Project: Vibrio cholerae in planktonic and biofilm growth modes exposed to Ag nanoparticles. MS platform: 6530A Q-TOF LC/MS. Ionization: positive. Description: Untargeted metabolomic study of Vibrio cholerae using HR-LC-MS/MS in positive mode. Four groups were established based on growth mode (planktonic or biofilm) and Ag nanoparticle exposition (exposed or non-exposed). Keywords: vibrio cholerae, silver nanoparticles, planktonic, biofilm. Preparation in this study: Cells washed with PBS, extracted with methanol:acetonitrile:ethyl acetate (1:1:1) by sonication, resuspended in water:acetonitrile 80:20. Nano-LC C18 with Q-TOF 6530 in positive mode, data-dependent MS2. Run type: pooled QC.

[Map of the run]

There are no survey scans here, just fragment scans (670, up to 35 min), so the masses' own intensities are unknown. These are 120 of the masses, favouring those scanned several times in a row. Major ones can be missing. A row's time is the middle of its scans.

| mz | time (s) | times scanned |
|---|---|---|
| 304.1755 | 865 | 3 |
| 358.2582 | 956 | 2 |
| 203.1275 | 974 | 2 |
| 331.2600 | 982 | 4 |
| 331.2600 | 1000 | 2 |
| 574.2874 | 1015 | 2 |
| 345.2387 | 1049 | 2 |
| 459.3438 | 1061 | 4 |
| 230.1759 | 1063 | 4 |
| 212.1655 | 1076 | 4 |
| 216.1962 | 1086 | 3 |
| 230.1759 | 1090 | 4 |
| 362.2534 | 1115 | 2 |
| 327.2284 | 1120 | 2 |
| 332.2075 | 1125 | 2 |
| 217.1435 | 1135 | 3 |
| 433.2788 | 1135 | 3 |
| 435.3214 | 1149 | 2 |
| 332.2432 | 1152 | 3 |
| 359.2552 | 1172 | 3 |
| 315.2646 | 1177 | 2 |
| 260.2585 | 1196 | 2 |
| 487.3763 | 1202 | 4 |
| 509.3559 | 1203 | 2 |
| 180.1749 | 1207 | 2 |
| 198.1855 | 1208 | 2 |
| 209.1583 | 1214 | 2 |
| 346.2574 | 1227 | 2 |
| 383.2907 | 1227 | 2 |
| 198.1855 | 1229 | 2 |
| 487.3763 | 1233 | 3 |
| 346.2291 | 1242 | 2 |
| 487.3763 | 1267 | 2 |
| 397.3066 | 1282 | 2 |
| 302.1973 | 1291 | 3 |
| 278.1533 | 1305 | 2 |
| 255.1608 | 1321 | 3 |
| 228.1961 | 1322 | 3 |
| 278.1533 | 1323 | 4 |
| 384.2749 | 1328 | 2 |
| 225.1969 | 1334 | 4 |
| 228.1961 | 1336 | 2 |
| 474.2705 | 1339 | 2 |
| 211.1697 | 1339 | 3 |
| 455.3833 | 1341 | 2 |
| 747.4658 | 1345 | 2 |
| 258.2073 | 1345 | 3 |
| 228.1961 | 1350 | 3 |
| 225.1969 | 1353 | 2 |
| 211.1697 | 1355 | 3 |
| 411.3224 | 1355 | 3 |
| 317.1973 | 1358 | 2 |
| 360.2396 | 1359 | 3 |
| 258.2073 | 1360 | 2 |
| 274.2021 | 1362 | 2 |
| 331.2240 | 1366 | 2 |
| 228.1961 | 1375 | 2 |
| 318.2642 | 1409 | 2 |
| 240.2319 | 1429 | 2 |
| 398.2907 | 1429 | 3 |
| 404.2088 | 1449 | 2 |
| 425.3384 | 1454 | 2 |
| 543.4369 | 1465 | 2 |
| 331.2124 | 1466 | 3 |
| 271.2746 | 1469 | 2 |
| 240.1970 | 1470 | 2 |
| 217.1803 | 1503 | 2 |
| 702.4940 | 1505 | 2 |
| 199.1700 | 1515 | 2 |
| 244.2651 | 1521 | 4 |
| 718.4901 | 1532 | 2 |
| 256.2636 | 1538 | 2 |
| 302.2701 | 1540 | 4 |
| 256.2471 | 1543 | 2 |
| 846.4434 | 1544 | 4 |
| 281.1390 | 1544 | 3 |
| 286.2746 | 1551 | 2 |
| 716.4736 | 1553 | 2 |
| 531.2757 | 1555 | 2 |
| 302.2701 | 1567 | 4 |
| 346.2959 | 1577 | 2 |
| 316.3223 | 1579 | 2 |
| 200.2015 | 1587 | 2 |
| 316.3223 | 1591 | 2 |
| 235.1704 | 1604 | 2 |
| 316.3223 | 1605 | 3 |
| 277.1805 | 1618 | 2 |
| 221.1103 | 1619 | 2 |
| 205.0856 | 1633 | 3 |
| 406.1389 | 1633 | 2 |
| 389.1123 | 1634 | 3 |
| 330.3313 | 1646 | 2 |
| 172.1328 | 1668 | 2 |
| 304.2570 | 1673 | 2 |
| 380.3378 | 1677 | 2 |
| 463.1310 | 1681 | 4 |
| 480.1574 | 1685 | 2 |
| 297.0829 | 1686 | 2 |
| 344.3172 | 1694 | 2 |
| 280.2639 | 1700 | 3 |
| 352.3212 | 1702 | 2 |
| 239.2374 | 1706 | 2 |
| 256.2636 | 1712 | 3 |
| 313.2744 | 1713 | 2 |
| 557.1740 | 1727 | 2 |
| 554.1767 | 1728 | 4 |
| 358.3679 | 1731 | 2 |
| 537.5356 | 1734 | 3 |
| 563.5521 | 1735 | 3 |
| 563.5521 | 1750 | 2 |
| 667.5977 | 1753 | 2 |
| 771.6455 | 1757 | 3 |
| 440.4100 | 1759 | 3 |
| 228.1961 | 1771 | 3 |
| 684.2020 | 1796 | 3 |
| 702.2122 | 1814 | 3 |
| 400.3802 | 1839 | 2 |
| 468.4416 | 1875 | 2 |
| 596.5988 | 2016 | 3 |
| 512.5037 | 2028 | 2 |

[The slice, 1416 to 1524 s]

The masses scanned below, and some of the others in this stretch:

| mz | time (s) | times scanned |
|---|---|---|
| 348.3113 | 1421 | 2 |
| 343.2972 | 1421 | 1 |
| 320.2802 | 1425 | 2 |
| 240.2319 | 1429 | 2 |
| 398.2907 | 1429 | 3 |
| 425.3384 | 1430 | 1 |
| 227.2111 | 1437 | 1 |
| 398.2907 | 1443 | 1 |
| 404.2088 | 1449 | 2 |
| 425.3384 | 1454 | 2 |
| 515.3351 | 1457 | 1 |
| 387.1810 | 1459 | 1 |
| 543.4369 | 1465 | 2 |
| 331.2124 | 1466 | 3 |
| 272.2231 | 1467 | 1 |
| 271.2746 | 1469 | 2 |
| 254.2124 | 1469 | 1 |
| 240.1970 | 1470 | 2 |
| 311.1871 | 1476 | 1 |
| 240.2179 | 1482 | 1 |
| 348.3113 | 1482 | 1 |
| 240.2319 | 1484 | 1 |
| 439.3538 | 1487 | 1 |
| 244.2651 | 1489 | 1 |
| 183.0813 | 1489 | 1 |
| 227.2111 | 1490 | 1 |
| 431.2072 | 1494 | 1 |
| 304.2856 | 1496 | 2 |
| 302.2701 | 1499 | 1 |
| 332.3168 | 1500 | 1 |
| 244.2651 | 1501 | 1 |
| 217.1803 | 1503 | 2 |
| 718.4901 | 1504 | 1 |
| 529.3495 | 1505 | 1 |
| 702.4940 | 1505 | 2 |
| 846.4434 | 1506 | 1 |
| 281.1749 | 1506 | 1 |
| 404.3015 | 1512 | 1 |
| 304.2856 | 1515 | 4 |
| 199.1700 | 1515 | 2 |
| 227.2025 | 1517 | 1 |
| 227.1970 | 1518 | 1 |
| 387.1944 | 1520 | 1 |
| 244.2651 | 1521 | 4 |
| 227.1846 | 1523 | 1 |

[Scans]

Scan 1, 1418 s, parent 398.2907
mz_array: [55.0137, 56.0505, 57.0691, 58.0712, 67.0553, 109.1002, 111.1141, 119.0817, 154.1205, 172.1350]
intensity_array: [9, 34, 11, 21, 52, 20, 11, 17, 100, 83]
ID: Ion formula C22H40NO5+; adduct and structure open. A better scan would help confirm this. Much of the strong signal is not assigned to this ion.

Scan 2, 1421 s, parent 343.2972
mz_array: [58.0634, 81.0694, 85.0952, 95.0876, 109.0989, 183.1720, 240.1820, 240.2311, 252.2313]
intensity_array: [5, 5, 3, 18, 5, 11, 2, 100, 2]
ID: Level 2: Lauramidopropyl betaine | C19H38N2O3 | [M+H]+ | C(CCCCCCCCC)CC(=O)NCCC[N+](C)(C)CC(=O)[O-] Chain isomers are possible. Compound class: Carboxylic acids and derivatives.
Peaks:
  81.0694 C6H9+
  240.2311 C15H30NO+

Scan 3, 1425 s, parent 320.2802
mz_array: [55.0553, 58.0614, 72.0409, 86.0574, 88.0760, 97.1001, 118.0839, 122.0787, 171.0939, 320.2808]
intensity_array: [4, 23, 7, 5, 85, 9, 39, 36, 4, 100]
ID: Best ion formula, uncertain: C17H38NO4+. This spectrum alone may not be enough to confirm it.

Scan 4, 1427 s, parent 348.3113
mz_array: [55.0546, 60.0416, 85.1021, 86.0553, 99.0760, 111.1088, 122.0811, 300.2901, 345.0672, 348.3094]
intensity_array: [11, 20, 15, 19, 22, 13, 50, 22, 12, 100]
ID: Best ion formula, uncertain: C19H42NO4+.

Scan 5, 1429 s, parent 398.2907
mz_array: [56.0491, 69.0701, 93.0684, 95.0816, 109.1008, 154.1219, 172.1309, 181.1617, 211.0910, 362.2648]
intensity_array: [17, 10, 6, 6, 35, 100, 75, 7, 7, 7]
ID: Best ion formula, uncertain: C22H40NO5+. A better scan would help confirm this.
Peaks:
  56.0491 C3H6N+
  69.0701 C5H9+
  109.1008 C8H13+
  154.1219 C9H16NO+

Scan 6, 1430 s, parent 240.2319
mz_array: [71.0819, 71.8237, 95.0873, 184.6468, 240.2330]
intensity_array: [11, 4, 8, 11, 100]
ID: Best ion formula, uncertain: C15H30NO+. A better scan would help confirm this.

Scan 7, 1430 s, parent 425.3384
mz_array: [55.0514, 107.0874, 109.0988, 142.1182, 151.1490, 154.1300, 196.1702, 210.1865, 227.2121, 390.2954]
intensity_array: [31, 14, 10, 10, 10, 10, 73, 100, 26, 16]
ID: Best ion formula, uncertain: C24H45N2O4+. A better scan would help confirm this.

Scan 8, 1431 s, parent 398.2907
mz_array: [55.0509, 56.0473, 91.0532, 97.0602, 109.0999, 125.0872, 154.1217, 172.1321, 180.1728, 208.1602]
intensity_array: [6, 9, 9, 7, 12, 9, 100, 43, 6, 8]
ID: Best ion formula, uncertain: C22H40NO5+.
Peaks:
  91.0532 C7H7+
  109.0999 C8H13+
  154.1217 C9H16NO+
  172.1321 C9H18NO2+

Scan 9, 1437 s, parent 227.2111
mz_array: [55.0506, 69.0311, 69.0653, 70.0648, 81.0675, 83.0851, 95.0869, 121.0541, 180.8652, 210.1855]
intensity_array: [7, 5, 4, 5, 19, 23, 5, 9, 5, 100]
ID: C13H27N2O+; most likely C13H26N2O as [M+H]+. No structure assigned. A better scan would help confirm this.
Peaks:
  70.0648 C4H8N+
  83.0851 C6H11+
  210.1855 C13H24NO+ (NH3 lost)

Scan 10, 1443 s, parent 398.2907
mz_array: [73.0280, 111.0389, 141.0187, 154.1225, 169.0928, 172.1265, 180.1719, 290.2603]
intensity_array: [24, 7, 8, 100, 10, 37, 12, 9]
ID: Best ion formula, uncertain: C22H40NO5+.
Peaks:
  73.0280 C3H5O2+
  141.0187 C6H5O4+
  154.1225 C9H16NO+

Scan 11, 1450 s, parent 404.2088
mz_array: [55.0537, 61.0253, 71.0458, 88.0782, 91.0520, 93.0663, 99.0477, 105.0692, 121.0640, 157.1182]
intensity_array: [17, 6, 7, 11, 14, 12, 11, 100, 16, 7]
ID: Best ion formula, uncertain: C23H26N5O2+.
Peaks:
  55.0537 C4H7+
  93.0663 C2H9N2O2+
  105.0692 C8H9+
  121.0640 C8H9O+

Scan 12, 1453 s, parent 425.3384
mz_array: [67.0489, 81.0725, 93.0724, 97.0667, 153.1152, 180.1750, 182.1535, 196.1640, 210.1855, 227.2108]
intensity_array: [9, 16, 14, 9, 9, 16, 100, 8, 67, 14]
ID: Best ion formula, uncertain: C24H45N2O4+.
Candidates for C24H44N2O4 [M+H]+, with the chance of each:
  0.12 CC(C)NCC1CCC(C(=O)C(C)(C)NC(C(=O)O)C(C)(C)CC(C)(C)C=O)CC1
  0.88 none of these
Peaks:
  180.1750 C12H22N+
  182.1535 C11H20NO+
  210.1855 C13H24NO+
  227.2108 C13H27N2O+

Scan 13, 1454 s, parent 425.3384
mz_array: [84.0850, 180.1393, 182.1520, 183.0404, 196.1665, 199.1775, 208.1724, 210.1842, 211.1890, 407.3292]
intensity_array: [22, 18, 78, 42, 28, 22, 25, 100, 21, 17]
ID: Best ion formula, uncertain: C24H45N2O4+. A better scan would help confirm this. Much of the strong signal is not assigned to this ion.

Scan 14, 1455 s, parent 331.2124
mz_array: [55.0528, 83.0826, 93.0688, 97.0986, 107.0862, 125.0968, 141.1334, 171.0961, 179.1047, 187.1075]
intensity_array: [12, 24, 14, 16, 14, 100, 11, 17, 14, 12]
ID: By mass alone: 125.0968 C8H13O+, 107.0862 C8H11+, 93.0688 C7H9+.

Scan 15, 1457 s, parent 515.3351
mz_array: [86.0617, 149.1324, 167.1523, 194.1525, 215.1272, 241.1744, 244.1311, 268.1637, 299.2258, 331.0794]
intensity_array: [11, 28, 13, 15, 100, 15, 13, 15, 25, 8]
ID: By mass alone: 149.1324 C11H17+.

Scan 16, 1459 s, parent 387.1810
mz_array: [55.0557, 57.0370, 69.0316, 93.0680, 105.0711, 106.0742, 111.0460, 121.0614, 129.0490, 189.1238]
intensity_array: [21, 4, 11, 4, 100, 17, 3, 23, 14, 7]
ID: Ion formula C22H27O6+; adduct and structure open. A better scan would help confirm this.

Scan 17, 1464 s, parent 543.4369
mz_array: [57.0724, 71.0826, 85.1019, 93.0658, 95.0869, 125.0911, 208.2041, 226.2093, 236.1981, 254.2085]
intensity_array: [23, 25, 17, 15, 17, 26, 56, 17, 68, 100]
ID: Best ion formula, uncertain: C30H59N2O6+. A better scan would help confirm this. Much of the strong signal is not assigned to this ion.

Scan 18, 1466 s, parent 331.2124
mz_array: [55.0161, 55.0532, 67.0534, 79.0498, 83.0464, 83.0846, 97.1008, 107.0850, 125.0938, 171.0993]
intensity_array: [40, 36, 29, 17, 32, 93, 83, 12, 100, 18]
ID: C17H31O6+; most likely C17H30O6 as [M+H]+. No structure assigned. A better scan would help confirm this.
Peaks:
  55.0532 C4H7+
  67.0534 C5H7+
  83.0846 C6H11+
  97.1008 C7H13+
  107.0850 C8H11+

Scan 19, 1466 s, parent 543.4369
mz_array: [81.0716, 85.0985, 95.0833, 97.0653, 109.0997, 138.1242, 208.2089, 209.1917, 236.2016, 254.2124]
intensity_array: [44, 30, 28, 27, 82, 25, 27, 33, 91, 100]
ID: Best ion formula, uncertain: C30H59N2O6+. A better scan would help confirm this.

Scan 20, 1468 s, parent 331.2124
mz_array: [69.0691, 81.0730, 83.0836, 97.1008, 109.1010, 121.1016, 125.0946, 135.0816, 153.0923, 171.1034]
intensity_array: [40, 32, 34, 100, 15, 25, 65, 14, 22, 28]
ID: Best ion formula, uncertain: C17H31O6+. A better scan would help confirm this.

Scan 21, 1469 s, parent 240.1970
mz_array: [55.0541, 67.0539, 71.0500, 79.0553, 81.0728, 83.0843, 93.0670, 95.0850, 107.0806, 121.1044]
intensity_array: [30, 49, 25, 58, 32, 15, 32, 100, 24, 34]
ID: Ion formula C14H26NO2+; adduct and structure open. A better scan would help confirm this.

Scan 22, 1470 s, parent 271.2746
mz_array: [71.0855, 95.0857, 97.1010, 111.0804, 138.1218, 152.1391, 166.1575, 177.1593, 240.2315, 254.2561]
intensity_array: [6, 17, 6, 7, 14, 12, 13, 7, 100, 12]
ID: [M+H]+ of C16H34N2O; a weak lead is putrescine-C12:0, CCCCCCCCCCCC(=O)NCCCCN or something close to it.
Peaks:
  71.0855 C5H11+
  95.0857 C7H11+
  97.1010 C7H13+
  111.0804 C7H11O+
  240.2315 C15H30NO+ (CH5N lost)

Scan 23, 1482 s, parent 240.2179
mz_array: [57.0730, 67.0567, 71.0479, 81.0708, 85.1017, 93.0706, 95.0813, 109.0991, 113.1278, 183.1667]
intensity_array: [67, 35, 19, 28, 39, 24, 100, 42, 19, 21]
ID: No confident match or formula.

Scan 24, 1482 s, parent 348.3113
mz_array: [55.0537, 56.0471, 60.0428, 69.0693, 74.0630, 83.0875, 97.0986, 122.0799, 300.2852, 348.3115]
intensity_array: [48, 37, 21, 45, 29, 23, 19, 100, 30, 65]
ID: Best ion formula, uncertain: C19H42NO4+.
Peaks:
  55.0537 C4H7+
  69.0693 C5H9+
  122.0799 C4H12NO3+
  348.3115 C19H42NO4+ (precursor)

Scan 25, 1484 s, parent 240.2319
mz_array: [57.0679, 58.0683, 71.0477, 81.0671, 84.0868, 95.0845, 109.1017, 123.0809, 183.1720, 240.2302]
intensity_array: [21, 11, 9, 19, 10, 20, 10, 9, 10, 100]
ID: Best ion formula, uncertain: C15H30NO+. A better scan would help confirm this.

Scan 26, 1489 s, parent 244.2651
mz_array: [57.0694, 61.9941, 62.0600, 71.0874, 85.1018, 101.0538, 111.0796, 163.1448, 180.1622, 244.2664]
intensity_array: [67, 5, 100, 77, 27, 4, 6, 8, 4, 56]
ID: By mass alone: 85.1018 C6H13+, 62.0600 C2H8NO+.

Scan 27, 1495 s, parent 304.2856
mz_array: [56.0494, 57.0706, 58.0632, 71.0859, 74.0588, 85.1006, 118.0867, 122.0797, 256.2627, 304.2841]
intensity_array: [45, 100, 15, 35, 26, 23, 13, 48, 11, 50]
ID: C17H38NO3+; most likely C17H37NO3 as [M+H]+. No structure assigned. Likely class: Organonitrogen compounds.
Candidates for C17H37NO3 [M+H]+, with the chance of each:
  0.49 N,N-bis(2-hydroxyethyl)tridecan-1-amine oxide, CCCCCCCCCCCCC[N+]([O-])(CCO)CCO
  0.51 none of these
Peaks:
  56.0494 C3H6N+
  57.0706 C4H9+
  71.0859 C5H11+
  74.0588 C3H8NO+
  85.1006 C6H13+
  118.0867 C5H12NO2+
  256.2627 C16H34NO+ (CH4O2 lost)
  304.2841 C17H38NO3+ (precursor)

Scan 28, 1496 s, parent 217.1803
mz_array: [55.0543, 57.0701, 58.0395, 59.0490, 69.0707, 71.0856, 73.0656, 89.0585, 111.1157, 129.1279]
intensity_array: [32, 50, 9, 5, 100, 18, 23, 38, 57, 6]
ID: C12H25O3+; most likely C12H24O3 as [M+H]+. No structure assigned.
Candidates for C12H24O3 [M+H]+, with the chance of each:
  0.28 CC(C)C(=O)OCC(C)(C)C(O)C(C)C
  0.07 (1-hydroxy-2,2,4-trimethylpentan-3-yl) 2-methylpropanoate, CC(C)C(=O)OC(C(C)C)C(C)(C)CO
  0.03 3-hydroxy-2,4,4-trimethylpentyl 2-methylpropanoate, CC(C)C(=O)OCC(C)C(O)C(C)(C)C
  0.03 CC(C)C(=O)OC(C(C)CO)C(C)(C)C
  0.59 none of these
Peaks:
  55.0543 C4H7+
  57.0701 C4H9+
  59.0490 C3H7O+
  69.0707 C5H9+
  71.0856 C5H11+
  73.0656 C4H9O+
  111.1157 C8H15+
  129.1279 C8H17O+ (C4H8O2 lost)

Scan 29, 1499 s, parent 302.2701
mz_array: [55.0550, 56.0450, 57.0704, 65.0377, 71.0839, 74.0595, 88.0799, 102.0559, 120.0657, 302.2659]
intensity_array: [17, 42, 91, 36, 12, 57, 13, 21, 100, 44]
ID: C17H36NO3+; most likely C17H35NO3 as [M+H]+. No structure assigned. Likely class: Carboxylic acids and derivatives.
Peaks:
  55.0550 C4H7+
  57.0704 C4H9+
  65.0377 C5H5+
  74.0595 C3H8NO+
  120.0657 C4H10NO3+
  302.2659 C17H36NO3+ (precursor)

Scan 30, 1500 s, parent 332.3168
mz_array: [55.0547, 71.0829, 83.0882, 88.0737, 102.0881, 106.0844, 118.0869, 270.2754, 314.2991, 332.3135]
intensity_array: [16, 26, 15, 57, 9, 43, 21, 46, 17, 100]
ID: C19H42NO3+; most likely C19H41NO3 as [M+H]+. No structure assigned. Much of the strong signal is not assigned to this ion.

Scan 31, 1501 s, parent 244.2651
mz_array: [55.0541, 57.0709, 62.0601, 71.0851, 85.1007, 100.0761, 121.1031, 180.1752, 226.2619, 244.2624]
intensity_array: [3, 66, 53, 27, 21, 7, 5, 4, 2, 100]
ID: C15H34NO+; most likely C15H33NO as [M+H]+. No structure assigned.
Candidates for C15H33NO [M+H]+, with the chance of each:
  0.16 2-(tridecan-2-ylamino)ethanol, CCCCCCCCCCCC(C)NCCO
  0.84 none of these
Peaks:
  55.0541 C4H7+
  62.0601 C2H8NO+
  71.0851 C5H11+
  85.1007 C6H13+
  244.2624 C15H34NO+ (precursor)

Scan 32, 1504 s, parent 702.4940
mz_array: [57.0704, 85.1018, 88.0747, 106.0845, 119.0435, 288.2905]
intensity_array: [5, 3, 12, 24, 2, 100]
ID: By mass alone: 88.0747 C4H10NO+, 57.0704 C4H9+.

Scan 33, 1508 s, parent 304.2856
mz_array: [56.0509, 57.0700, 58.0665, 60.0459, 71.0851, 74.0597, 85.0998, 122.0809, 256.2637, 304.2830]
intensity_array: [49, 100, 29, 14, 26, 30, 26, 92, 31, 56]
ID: C17H38NO3+; most likely C17H37NO3 as [M+H]+. No structure assigned. Likely class: Organonitrogen compounds.
Candidates for C17H37NO3 [M+H]+, with the chance of each:
  0.49 N,N-bis(2-hydroxyethyl)tridecan-1-amine oxide, CCCCCCCCCCCCC[N+]([O-])(CCO)CCO
  0.51 none of these
Peaks:
  57.0700 C4H9+
  71.0851 C5H11+
  74.0597 C3H8NO+
  122.0809 C4H12NO3+
  256.2637 C16H34NO+ (CH4O2 lost)
  304.2830 C17H38NO3+ (precursor)

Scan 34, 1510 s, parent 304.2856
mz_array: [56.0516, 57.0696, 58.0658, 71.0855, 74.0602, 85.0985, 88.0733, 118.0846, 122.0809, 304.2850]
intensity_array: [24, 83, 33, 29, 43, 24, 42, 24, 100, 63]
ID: C17H38NO3+; most likely C17H37NO3 as [M+H]+. No structure assigned. Likely class: Organonitrogen compounds.
Candidates for C17H37NO3 [M+H]+, with the chance of each:
  0.49 N,N-bis(2-hydroxyethyl)tridecan-1-amine oxide, CCCCCCCCCCCCC[N+]([O-])(CCO)CCO
  0.51 none of these
Peaks:
  57.0696 C4H9+
  58.0658 C3H8N+
  71.0855 C5H11+
  74.0602 C3H8NO+
  122.0809 C4H12NO3+
  304.2850 C17H38NO3+ (precursor)

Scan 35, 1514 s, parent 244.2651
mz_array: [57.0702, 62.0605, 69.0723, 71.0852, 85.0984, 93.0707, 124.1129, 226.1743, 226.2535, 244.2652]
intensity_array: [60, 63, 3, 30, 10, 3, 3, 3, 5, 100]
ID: Candidate ion formulas, none certain: C15H34NO+ 0.79. The first would be C15H33NO as [M+H]+. Under C15H34NO+: assigned ions: 226.2535 C15H32N+, 71.0852 C5H11+, 62.0605 C2H8NO+, 57.0702 C4H9+.

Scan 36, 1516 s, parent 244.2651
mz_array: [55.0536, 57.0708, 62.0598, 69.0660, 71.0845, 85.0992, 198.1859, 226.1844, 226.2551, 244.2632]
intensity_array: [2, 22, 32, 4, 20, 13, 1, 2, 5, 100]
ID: By mass alone: 62.0598 C2H8NO+.

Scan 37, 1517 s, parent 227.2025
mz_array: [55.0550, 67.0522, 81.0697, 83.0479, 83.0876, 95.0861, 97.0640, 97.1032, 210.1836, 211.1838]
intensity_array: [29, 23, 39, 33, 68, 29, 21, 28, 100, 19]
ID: By mass alone: 95.0861 C7H11+, 55.0550 C4H7+.

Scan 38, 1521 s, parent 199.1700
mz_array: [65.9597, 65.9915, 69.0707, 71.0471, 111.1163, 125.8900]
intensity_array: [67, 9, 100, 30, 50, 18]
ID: C12H23O2+; most likely C12H22O2 as [M+H]+. No structure assigned.
Peaks:
  69.0707 C5H9+
  111.1163 C8H15+ (C4H8O2 lost)

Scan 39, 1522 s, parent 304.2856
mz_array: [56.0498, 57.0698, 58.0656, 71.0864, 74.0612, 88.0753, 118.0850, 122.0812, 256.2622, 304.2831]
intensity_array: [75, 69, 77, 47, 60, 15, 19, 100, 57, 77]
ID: C17H38NO3+; most likely C17H37NO3 as [M+H]+. No structure assigned. Likely class: Organonitrogen compounds.
Candidates for C17H37NO3 [M+H]+, with the chance of each:
  0.49 N,N-bis(2-hydroxyethyl)tridecan-1-amine oxide, CCCCCCCCCCCCC[N+]([O-])(CCO)CCO
  0.51 none of these
Peaks:
  56.0498 C3H6N+
  57.0698 C4H9+
  58.0656 C3H8N+
  71.0864 C5H11+
  88.0753 C4H10NO+
  118.0850 C5H12NO2+
  122.0812 C4H12NO3+
  256.2622 C16H34NO+ (CH4O2 lost)
  304.2831 C17H38NO3+ (precursor)

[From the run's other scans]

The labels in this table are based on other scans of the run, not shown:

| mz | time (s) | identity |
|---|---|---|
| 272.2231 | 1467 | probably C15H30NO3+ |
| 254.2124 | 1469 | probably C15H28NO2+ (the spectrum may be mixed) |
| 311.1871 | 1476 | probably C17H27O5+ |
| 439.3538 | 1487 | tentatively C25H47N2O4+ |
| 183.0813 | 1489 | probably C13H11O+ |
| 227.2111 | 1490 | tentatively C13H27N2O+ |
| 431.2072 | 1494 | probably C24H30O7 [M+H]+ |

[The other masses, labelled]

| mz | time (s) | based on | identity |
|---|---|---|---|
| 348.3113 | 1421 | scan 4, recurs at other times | tentatively C19H42NO4+ (perhaps background, or a peak's tail) |
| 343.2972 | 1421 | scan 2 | putatively Lauramidopropyl betaine or an isomer, C19H38N2O3 [M+H]+, usually a lab contaminant |
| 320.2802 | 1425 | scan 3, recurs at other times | tentatively C17H38NO4+ (perhaps background, or a peak's tail) |
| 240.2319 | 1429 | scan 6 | tentatively C15H30NO+ |
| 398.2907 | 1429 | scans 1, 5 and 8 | probably C22H40NO5+ (the spectrum may be mixed) |
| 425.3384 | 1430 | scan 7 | tentatively C24H45N2O4+ |
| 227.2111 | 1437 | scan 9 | probably C13H26N2O [M+H]+ |
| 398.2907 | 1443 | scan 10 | tentatively C22H40NO5+ |
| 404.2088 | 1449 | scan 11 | tentatively C23H26N5O2+ |
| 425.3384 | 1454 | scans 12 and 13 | tentatively C24H45N2O4+ |
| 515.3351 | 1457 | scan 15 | unknown |
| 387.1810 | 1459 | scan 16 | probably C22H27O6+ |
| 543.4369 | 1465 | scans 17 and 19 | tentatively C30H59N2O6+ (the spectrum may be mixed) |
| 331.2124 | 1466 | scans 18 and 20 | probably C17H30O6 [M+H]+ |
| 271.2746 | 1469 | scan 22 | tentatively putrescine-C12:0 or an isomer, C16H34N2O [M+H]+ |
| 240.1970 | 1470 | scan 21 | probably C14H26NO2+ |
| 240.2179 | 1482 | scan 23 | unknown |
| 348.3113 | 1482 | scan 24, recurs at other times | tentatively C19H42NO4+ (perhaps background, or a peak's tail) |
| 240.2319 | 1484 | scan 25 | tentatively C15H30NO+ |
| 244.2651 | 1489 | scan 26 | unknown |
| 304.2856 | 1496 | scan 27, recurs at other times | probably C17H37NO3 [M+H]+ (perhaps background, or a peak's tail) |
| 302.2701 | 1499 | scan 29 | probably C17H35NO3 [M+H]+ |
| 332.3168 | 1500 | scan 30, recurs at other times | probably C19H41NO3 [M+H]+ (the spectrum may be mixed) (perhaps background, or a peak's tail) |
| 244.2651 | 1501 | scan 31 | probably C15H33NO [M+H]+ |
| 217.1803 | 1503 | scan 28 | probably C12H24O3 [M+H]+ |
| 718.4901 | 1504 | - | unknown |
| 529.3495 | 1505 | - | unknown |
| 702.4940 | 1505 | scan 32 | unknown |
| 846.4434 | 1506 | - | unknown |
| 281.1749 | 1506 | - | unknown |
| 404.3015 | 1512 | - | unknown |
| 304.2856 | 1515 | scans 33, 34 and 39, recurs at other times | probably C17H37NO3 [M+H]+ (perhaps background, or a peak's tail) |
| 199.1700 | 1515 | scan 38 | probably C12H22O2 [M+H]+ |
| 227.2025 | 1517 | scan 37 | unknown |
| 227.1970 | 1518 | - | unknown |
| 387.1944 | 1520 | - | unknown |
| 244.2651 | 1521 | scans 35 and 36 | unknown |
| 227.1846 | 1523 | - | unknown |